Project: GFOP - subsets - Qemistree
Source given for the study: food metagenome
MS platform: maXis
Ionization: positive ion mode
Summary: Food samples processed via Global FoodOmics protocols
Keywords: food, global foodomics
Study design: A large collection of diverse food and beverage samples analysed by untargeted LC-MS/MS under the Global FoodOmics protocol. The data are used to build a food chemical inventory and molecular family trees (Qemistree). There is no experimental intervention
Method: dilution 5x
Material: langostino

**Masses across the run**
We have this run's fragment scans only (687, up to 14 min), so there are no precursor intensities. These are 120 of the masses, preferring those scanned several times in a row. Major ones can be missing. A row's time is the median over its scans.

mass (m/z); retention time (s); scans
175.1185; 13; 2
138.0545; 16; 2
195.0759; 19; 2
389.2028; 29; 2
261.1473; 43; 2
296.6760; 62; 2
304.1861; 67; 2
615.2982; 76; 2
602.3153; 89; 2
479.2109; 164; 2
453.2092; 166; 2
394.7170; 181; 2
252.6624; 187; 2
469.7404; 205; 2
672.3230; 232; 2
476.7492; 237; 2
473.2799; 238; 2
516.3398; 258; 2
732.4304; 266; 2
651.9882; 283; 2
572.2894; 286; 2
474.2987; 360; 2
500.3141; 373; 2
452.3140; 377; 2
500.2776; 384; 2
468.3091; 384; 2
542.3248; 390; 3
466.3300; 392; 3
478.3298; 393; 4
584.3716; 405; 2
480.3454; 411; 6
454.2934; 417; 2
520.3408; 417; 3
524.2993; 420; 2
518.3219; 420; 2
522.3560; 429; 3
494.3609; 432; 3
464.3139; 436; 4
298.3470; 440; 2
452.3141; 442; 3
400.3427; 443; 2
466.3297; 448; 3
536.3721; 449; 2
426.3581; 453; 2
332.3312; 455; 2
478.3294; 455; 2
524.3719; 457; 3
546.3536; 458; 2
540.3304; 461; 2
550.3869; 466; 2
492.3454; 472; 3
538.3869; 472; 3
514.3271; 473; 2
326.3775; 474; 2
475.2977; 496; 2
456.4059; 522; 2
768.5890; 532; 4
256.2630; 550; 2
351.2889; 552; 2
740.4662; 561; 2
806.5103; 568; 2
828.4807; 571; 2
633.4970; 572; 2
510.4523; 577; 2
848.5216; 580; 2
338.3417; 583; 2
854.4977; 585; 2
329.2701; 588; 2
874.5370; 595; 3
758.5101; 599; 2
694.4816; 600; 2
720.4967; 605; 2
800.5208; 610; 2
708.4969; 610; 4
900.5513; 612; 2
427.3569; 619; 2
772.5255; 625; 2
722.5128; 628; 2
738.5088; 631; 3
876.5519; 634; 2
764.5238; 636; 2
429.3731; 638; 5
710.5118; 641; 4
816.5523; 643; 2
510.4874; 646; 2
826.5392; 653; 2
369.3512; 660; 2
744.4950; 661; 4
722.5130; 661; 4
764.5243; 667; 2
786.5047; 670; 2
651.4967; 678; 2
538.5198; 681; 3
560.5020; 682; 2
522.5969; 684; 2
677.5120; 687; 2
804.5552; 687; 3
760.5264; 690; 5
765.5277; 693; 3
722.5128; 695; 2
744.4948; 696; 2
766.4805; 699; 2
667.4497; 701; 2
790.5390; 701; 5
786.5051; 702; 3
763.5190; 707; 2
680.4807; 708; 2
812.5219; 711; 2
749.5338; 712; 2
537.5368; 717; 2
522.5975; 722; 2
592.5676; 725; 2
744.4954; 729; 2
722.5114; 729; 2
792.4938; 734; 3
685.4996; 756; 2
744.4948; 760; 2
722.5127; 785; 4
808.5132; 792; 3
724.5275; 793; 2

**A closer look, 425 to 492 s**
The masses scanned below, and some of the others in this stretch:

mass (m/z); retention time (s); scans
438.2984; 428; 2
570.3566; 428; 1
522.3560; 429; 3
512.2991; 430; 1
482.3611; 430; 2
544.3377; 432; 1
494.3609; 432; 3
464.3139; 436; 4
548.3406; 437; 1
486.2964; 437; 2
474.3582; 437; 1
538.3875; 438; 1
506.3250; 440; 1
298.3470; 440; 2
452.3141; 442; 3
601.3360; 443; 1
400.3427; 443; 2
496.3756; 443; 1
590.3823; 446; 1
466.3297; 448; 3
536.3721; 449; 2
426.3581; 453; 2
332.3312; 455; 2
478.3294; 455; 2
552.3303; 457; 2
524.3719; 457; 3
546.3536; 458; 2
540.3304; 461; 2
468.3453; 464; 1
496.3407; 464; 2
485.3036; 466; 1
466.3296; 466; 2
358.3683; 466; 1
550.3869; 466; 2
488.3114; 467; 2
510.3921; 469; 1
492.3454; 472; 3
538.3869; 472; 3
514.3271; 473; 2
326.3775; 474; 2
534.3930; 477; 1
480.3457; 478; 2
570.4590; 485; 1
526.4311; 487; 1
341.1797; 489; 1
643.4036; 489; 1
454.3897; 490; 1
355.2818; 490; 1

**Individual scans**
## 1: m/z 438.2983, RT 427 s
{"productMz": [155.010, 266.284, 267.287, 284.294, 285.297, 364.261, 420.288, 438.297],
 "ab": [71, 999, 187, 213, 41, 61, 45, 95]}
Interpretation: Peaks explained: 284.294 C18H38NO+, 266.284 C18H36N+, 155.010 C3H8O5P+. Lipid LPE O-16:1 (C21H44NO6P, [M+H]+), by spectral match. (ether lysophosphatidylethanolamine)

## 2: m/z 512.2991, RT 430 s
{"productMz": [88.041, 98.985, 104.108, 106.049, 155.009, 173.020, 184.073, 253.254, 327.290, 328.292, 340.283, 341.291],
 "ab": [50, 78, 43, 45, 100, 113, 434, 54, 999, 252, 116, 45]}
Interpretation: Peaks explained: 327.290 C20H39O3+, 253.254 C17H33O+, 173.020 C3H10O6P+. Probably LPS 17:0, C23H46NO9P, as [M+H]+.

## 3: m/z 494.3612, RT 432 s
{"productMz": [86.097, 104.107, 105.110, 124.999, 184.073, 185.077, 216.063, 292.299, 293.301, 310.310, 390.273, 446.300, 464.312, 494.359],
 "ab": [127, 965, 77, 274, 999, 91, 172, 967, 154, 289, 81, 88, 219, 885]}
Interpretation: Fragment formulas: 310.310 C20H40NO+, 292.299 C20H38N+, 124.999 C2H6O4P+, 104.107 C5H14NO+. Ion C25H53NO6P+, likely [M+H]+ of C25H52NO6P; structure open. Likely class: Glycerophospholipids.

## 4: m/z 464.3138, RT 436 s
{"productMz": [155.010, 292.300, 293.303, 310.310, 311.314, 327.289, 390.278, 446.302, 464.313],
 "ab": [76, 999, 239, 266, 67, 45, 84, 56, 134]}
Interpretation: Fragment formulas: 310.310 C20H40NO+, 292.300 C20H38N+. The ion is C23H47NO6P+. Likely class: Glycerophospholipids.

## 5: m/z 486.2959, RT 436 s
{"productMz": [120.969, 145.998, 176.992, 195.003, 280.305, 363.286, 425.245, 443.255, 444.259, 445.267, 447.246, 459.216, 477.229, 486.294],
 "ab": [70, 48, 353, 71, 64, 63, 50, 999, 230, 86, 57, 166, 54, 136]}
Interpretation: Fragment formulas: 443.255 C21H41NaO6P+, 176.992 C3H7NaO5P+. Tentatively the lipid LPE O-18:2 (C23H46NO6P, [M+Na]+).

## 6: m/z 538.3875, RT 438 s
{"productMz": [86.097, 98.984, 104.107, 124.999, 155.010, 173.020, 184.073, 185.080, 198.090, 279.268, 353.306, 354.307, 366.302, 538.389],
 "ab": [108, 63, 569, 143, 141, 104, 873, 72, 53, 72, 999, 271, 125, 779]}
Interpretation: Fragments: 353.306 C22H41O3+, 104.107 C5H14NO+. Lipid: LPC 19:0 (C27H56NO7P, [M+H]+).

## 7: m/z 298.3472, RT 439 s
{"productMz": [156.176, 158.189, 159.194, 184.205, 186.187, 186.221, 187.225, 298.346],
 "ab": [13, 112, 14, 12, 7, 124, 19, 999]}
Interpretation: The ion is C20H44N+. Likely class: Organonitrogen compounds. This scan alone may not settle the call.

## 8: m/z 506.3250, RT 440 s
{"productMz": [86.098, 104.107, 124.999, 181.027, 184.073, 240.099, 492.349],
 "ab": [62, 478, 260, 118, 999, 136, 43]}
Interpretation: Assigned product ions: 240.099 C8H19NO5P+, 181.027 C5H10O5P+, 124.999 C2H6O4P+, 104.107 C5H14NO+. [M+H]+ of LPC 17:2, C25H48NO7P (rule-based lipid annotation).

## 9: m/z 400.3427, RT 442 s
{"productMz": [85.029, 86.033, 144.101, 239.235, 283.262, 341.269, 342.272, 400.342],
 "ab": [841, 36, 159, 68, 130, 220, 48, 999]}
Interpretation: Losses: C3H9N (trimethylamine) to 341.269. Characteristic ions: 85.029 acylcarnitine marker. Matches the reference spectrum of CAR 16:0: C23H45NO4, ion [M+H]+. Branching and the place of the chain on the backbone are not determined. Class: acylcarnitine.

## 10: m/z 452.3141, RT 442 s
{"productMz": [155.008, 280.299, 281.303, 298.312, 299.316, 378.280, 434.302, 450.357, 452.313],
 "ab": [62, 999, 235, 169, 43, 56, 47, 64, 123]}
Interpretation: Fragments: 434.302 C22H45NO5P+, 298.312 C19H40NO+, 280.299 C19H38N+. Lipid LPE O-17:1 (C22H46NO6P, [M+H]+); chains and positions are not fixed.

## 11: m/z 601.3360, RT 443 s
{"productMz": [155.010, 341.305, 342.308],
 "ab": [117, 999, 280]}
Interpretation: Probably LPI 18:0, C27H53O12P, as [M+H]+.

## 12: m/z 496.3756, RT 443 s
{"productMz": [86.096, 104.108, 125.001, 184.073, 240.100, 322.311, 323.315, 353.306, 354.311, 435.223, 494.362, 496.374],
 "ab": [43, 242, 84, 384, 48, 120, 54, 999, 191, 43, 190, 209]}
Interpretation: Tentatively the lipid LPC O-17:0 (C25H54NO6P, [M+H]+).

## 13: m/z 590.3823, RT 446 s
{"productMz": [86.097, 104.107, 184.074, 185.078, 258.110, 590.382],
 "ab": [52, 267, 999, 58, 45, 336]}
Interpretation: Assigned product ions: 258.110 C8H21NO6P+, 104.107 C5H14NO+, 86.097 C5H12N+. Ion C30H57NO8P+, likely [M+H]+ of C30H56NO8P; structure open.
Structure candidates for C30H56NO8P [M+H]+, most likely first: CCCCCc1oc(CCCCCCCCCCC(=O)OCC(O)COP(=O)([O-])OCC[N+](C)(C)C)c(C)c1C (in silico), p=13%; CCCCCc1oc(CCCCCCCCCCC(=O)OC(CO)COP(=O)([O-])OCC[N+](C)(C)C)c(C)c1C (in silico), p=7%; not listed, p=80%

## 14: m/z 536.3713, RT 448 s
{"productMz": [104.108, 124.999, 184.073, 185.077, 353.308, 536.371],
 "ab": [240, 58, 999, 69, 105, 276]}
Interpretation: Fragment formulas: 124.999 C2H6O4P+, 104.108 C5H14NO+. Lipid: LPC 19:1 (C27H54NO7P, [M+H]+).

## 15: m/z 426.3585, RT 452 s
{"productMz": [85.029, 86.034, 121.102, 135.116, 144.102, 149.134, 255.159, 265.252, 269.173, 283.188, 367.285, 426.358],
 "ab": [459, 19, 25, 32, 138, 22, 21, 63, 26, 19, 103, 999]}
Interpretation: Neutral losses: C3H9N (trimethylamine) to 367.285. Characteristic ions: 85.029 acylcarnitine marker. Lipid CAR 18:1 (C25H47NO4, [M+H]+), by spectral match. Compound class: acylcarnitine.

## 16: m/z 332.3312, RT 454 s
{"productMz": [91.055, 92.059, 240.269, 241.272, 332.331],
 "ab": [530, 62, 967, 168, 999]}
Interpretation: [M]+ of C23H42N: Benzyl-dimethyl-tetradecylammonium, CCCCCCCCCCCCCC[N+](C)(C)Cc1ccccc1, or an isomer much like it. Likely class: Benzene and substituted derivatives.

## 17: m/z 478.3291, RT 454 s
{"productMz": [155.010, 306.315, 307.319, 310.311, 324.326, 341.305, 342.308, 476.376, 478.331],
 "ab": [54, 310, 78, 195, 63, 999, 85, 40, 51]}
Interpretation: Fragments: 341.305 C21H41O3+, 306.315 C21H40N+. Best ion formula, uncertain: C24H49NO6P+. Likely class: Glycerophospholipids.
Structure candidates for C24H50NO7P [M+H-H2O]+, most likely first: CCCCCCCCCCCCCCCCCC(=O)OCC(O)COP(=O)(O)OCCNC, p=25%; not listed, p=75%

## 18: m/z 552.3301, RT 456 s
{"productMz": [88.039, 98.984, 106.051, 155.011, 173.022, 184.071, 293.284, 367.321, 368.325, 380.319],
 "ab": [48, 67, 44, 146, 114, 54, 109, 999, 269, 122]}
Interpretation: The ion is C26H51NO9P+.

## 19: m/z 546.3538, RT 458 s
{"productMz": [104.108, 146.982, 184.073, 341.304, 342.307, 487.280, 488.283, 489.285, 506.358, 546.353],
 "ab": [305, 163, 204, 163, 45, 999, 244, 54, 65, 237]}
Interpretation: Fragment formulas: 487.280 C23H45NaO7P+, 341.304 C21H41O3+, 146.982 C2H5NaO4P+, 104.108 C5H14NO+. Tentative: LPC 18:0 (C26H54NO7P, [M+Na]+).

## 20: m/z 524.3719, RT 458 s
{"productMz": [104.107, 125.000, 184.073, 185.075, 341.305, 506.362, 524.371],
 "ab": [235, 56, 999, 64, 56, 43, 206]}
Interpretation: Appears at about the same time as scan 19, and together they fit one molecule, C26H54NO7P, as [M+Na]+ there and [M+H]+ here. Assigned product ions: 341.305 C21H41O3+, 125.000 C2H6O4P+, 104.107 C5H14NO+. Level 3: LPC 18:0 | C26H54NO7P | [M+H]+.

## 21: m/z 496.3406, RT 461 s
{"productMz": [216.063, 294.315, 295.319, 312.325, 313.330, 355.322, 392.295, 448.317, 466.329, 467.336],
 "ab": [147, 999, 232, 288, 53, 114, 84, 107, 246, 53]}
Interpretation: Fragments: 312.325 C20H42NO+, 294.315 C20H40N+. The ion is C24H51NO7P+. Likely class: Glycerophospholipids.

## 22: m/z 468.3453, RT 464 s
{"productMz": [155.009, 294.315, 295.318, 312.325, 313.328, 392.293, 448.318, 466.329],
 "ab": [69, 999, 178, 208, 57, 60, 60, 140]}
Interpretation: Assigned product ions: 392.293 C20H43NO4P+, 312.325 C20H42NO+, 294.315 C20H40N+. Probably LPE O-18:0, C23H50NO6P, as [M+H]+.

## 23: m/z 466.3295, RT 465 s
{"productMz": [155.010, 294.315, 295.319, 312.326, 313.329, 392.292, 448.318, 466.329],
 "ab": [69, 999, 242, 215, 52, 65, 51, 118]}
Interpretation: Peaks explained: 312.326 C20H42NO+, 294.315 C20H40N+, 155.010 C3H8O5P+. Ion C23H49NO6P+, likely [M+H]+ of C23H48NO6P; structure open. Likely class: Glycerophospholipids.
Structure candidates for C23H48NO6P [M+H]+, most likely first: CCCCCCCCC=CCCCCCCCCNCCOP(=O)(O)OCC(O)CO (in silico), p=9%; not listed, p=91%

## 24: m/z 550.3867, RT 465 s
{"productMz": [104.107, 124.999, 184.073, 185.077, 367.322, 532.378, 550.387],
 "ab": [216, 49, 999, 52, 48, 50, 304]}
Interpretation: [M+H]+ of LPC 20:1, C28H56NO7P (rule-based lipid annotation).

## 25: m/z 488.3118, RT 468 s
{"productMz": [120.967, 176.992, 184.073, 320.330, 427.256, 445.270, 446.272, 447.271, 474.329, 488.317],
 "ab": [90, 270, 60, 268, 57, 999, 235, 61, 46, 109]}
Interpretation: Elutes with scan 23, and together they fit one molecule, C23H48NO6P, as [M+H]+ there and [M+Na]+ here. Peaks explained: 445.270 C21H43NaO6P+, 176.992 C3H7NaO5P+. Tentatively the lipid LPE O-18:1 (C23H48NO6P, [M+Na]+).

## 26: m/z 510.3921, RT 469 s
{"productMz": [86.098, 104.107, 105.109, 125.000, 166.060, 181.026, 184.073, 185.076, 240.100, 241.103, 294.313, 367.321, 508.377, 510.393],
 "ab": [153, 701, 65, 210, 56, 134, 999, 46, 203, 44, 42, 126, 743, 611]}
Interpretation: Fragment formulas: 125.000 C2H6O4P+, 104.107 C5H14NO+. Ion C26H57NO6P+, likely [M+H]+ of C26H56NO6P; structure open. Likely class: Glycerophospholipids.

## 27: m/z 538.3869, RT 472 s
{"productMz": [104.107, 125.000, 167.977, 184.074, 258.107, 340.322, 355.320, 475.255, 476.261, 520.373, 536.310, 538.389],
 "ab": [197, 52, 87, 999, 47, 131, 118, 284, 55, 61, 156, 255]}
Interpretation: [M+H]+ of LPC 19:0, C27H56NO7P (rule-based lipid annotation). Branching and the place of the chain on the backbone are not determined.

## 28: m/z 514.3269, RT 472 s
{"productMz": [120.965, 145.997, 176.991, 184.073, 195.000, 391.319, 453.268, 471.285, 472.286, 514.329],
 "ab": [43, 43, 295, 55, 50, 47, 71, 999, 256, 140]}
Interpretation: Fragments: 471.285 C23H45NaO6P+, 391.319 C23H44NaO3+, 145.997 C2H6NNaO3P+. Tentatively the lipid LPE O-20:2 (C25H50NO6P, [M+Na]+).

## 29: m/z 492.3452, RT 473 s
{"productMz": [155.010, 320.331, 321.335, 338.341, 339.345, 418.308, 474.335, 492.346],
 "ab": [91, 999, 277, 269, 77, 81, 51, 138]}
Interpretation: Appears at about the same time as scan 28, and together they fit one molecule, C25H50NO6P, as [M+Na]+ there and [M+H]+ here. Assigned ions: 338.341 C22H44NO+, 320.331 C22H42N+, 155.010 C3H8O5P+. Probably LPE O-20:2, C25H50NO6P, as [M+H]+.

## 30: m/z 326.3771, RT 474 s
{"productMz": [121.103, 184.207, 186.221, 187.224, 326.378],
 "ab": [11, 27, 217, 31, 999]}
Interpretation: Assigned product ions: 186.221 C12H28N+, 184.207 C12H26N+. [M]+ of C22H48N: Didecyl-dimethylammonium, CCCCCCCCCC[N+](C)(C)CCCCCCCCCC, or an isomer much like it. Likely class: Organonitrogen compounds.

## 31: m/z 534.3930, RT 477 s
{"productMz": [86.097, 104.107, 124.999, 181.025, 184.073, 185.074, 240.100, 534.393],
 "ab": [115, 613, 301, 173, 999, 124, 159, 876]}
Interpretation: Ion C28H57NO6P+, likely [M+H]+ of C28H56NO6P; structure open. Likely class: Glycerophospholipids.

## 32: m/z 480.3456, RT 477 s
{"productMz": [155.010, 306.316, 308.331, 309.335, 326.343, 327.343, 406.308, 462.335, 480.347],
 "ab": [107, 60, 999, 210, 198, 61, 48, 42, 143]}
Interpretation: Peaks explained: 326.343 C21H44NO+, 308.331 C21H42N+. Ion C24H51NO6P+, likely [M+H]+ of C24H50NO6P; structure open. Likely class: Glycerophospholipids.
Structure candidates, most likely first: CCCCCCCCCCCCCCC=CC(C[N+](C)(C)C)OP(=O)(O)OCC(O)CO as [M+H]+, p=5%; CCCCCCCCC=CCCCCCCCCCNCCOP(=O)(O)OCC(O)CO as [M+H]+ (in silico), p=5%; not listed, p=90%

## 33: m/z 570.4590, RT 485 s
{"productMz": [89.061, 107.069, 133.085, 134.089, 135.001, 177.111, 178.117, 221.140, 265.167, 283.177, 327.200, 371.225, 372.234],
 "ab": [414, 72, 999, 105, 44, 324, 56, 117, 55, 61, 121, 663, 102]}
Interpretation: Ion C29H64NO9+, likely [M+NH4]+ of C29H60O9; structure open. Likely class: Organooxygen compounds. This scan alone may not settle the call.
Structure candidates for C29H60O9 [M+NH4]+, most likely first: CCCCCCCCCCCC(C)OCCOCCOCCOCCOCCOCCOCCOCCO, p=22%; CCCCCCCCCCCCCOCCOCCOCCOCCOCCOCCOCCOCCO, p=15%; not listed, p=63%

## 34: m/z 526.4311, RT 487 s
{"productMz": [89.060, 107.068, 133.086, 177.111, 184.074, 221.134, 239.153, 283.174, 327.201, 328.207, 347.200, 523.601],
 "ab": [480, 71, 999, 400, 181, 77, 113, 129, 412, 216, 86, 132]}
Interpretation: Fragment formulas: 327.201 C14H31O8+, 283.174 C12H27O7+. Ion C27H60NO8+, likely [M+NH4]+ of C27H56O8; structure open. Likely class: Organooxygen compounds.
Structure candidates for C27H56O8 [M+NH4]+, most likely first: CCCCCCCCCCCCCOCCOCCOCCOCCOCCOCCOCCO, p=19%; CCCCCCCCCCCC(C)OCCOCCOCCOCCOCCOCCOCCO (in silico), p=10%; not listed, p=71%

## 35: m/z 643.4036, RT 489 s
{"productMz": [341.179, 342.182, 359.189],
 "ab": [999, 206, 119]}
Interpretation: Unassigned.

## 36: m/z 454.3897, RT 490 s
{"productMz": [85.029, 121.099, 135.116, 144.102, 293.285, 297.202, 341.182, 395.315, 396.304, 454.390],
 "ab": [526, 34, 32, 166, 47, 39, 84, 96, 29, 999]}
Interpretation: Lipid: CAR 20:1 (C27H51NO4, [M+H]+).

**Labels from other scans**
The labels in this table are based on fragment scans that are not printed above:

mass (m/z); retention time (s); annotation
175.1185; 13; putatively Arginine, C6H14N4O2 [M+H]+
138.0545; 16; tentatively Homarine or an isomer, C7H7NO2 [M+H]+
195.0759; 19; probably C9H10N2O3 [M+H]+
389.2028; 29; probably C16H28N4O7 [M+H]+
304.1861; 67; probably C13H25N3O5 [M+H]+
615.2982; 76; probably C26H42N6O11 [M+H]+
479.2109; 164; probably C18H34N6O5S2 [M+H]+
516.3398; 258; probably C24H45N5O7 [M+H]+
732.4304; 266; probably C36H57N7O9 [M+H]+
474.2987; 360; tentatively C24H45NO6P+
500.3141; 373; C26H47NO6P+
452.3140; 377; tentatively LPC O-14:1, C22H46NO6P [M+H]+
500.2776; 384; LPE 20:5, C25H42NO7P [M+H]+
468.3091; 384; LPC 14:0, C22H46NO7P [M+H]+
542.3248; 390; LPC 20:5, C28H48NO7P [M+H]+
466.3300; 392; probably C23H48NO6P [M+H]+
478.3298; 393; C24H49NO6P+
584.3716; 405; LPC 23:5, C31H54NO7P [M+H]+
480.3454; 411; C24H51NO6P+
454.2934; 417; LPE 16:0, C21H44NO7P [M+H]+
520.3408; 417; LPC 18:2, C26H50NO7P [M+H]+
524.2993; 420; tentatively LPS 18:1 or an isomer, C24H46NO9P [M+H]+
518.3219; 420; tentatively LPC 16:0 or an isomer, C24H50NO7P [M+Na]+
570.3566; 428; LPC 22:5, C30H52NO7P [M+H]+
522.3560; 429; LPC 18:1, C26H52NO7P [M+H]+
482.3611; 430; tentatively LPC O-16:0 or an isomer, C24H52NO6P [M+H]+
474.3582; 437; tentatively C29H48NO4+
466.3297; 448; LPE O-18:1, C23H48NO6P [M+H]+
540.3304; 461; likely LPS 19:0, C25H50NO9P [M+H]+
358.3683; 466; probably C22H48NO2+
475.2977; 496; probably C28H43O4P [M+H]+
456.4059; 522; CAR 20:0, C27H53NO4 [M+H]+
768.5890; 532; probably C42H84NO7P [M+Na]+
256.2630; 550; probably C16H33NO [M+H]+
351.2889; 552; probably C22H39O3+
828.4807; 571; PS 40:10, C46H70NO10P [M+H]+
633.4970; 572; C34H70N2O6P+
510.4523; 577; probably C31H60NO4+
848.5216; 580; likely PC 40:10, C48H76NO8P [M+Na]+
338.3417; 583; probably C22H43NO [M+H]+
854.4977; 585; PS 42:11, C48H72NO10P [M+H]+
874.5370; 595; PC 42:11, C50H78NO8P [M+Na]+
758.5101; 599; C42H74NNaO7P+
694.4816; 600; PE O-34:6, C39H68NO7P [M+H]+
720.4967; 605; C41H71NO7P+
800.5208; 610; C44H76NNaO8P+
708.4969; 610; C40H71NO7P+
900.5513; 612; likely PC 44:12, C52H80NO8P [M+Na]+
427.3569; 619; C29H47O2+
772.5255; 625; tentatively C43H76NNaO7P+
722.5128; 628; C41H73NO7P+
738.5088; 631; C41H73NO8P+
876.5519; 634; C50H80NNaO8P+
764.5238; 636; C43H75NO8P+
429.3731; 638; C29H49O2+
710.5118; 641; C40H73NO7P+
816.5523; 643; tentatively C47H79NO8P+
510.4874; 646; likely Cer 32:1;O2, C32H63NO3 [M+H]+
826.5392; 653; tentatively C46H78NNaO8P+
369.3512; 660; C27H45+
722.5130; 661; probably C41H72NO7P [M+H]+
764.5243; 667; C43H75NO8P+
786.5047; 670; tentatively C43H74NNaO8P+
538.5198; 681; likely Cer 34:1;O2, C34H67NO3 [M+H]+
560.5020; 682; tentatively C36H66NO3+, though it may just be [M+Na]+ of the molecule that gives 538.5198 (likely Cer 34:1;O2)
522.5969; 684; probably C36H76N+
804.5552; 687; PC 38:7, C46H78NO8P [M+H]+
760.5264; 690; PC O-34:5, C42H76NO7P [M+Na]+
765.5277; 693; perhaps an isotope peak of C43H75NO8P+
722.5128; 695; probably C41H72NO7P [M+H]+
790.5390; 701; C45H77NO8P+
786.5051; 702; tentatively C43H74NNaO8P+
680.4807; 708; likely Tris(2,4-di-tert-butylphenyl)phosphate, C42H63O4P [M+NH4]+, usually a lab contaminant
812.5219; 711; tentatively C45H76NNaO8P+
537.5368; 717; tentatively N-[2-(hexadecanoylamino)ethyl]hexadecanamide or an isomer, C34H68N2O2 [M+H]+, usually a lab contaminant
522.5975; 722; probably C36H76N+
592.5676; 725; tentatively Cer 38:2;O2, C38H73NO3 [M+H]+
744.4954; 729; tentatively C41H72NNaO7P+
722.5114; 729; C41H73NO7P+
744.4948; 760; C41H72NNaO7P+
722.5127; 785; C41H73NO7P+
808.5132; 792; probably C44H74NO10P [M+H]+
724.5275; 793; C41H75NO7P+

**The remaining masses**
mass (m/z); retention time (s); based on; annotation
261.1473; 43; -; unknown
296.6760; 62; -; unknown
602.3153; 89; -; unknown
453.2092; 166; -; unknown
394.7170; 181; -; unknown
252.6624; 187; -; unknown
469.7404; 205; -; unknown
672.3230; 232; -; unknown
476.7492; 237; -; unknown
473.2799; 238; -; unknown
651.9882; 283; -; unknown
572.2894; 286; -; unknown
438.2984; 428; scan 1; putatively LPE O-16:1, C21H44NO6P [M+H]+
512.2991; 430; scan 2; likely LPS 17:0, C23H46NO9P [M+H]+
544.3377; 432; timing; probably [M+Na]+ of the molecule that gives 522.3560 (LPC 18:1)
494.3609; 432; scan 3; probably C25H52NO6P [M+H]+
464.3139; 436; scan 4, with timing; probably [M+H]+ of the molecule that gives 486.2964 (tentatively LPE O-18:2)
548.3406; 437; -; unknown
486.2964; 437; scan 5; tentatively LPE O-18:2, C23H46NO6P [M+Na]+
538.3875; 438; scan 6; LPC 19:0, C27H56NO7P [M+H]+
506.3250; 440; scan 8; LPC 17:2, C25H48NO7P [M+H]+
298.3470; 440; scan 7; probably C20H44N+
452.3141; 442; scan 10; LPE O-17:1, C22H46NO6P [M+H]+
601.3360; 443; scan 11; likely LPI 18:0, C27H53O12P [M+H]+
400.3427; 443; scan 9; putatively CAR 16:0, C23H45NO4 [M+H]+
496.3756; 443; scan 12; tentatively LPC O-17:0, C25H54NO6P [M+H]+
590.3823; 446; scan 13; probably C30H56NO8P [M+H]+
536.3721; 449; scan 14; LPC 19:1, C27H54NO7P [M+H]+
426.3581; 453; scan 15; putatively CAR 18:1, C25H47NO4 [M+H]+
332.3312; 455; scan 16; Benzyl-dimethyl-tetradecylammonium or an isomer, C23H42N [M]+, usually a lab contaminant
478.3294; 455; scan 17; tentatively C24H49NO6P+
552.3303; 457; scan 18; C26H51NO9P+
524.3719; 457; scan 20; LPC 18:0, C26H54NO7P [M+H]+
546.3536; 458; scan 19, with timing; probably [M+Na]+ of the molecule that gives 524.3719 (LPC 18:0)
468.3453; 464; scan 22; likely LPE O-18:0, C23H50NO6P [M+H]+
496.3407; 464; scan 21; C24H51NO7P+
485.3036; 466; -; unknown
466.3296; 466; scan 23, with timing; probably [M+H]+ of the molecule that gives 488.3114 (tentatively LPE O-18:1)
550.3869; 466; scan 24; LPC 20:1, C28H56NO7P [M+H]+
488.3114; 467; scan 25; tentatively LPE O-18:1, C23H48NO6P [M+Na]+
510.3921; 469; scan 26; probably C26H56NO6P [M+H]+
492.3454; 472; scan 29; likely LPE O-20:2, C25H50NO6P [M+H]+
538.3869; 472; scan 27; LPC 19:0, C27H56NO7P [M+H]+
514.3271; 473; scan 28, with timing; probably [M+Na]+ of the molecule that gives 492.3454 (likely LPE O-20:2)
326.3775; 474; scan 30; Didecyl-dimethylammonium or an isomer, C22H48N [M]+, usually a lab contaminant
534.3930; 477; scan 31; probably C28H56NO6P [M+H]+
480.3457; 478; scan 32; probably C24H50NO6P [M+H]+
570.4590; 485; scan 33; probably C29H60O9 [M+NH4]+
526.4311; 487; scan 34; probably C27H56O8 [M+NH4]+
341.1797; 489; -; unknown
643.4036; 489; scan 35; unknown
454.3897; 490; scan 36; CAR 20:1, C27H51NO4 [M+H]+
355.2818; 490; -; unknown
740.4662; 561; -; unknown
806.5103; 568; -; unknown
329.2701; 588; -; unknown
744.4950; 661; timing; probably [M+Na]+ of the molecule that gives 722.5130 (C41H72NO7P)
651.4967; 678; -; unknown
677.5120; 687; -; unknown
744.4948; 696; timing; probably [M+Na]+ of the molecule that gives 722.5128 (C41H72NO7P)
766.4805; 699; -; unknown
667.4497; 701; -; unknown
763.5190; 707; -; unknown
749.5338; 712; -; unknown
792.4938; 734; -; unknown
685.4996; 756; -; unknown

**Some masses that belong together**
- At 429 s, 2 masses probably come from one molecule, LPC 18:1 (C26H52NO7P): 522.3560 [M+H]+ and 544.3377 [M+Na]+.
- At 437 s, 2 masses probably come from one molecule, tentatively LPE O-18:2 (C23H46NO6P): 486.2964 [M+Na]+ and 464.3139 [M+H]+.
- At 457 s, 2 masses probably come from one molecule, LPC 18:0 (C26H54NO7P): 524.3719 [M+H]+ and 546.3536 [M+Na]+.
- At 467 s, 2 masses probably come from one molecule, tentatively LPE O-18:1 (C23H48NO6P): 488.3114 [M+Na]+ and 466.3296 [M+H]+.
- At 472 s, 2 masses probably come from one molecule, likely LPE O-20:2 (C25H50NO6P): 492.3454 [M+H]+ and 514.3271 [M+Na]+.
- At 661 s, 2 masses probably come from one molecule, C41H72NO7P: 722.5130 [M+H]+ and 744.4950 [M+Na]+.
- At 695 s, 2 masses probably come from one molecule, C41H72NO7P: 722.5128 [M+H]+ and 744.4948 [M+Na]+.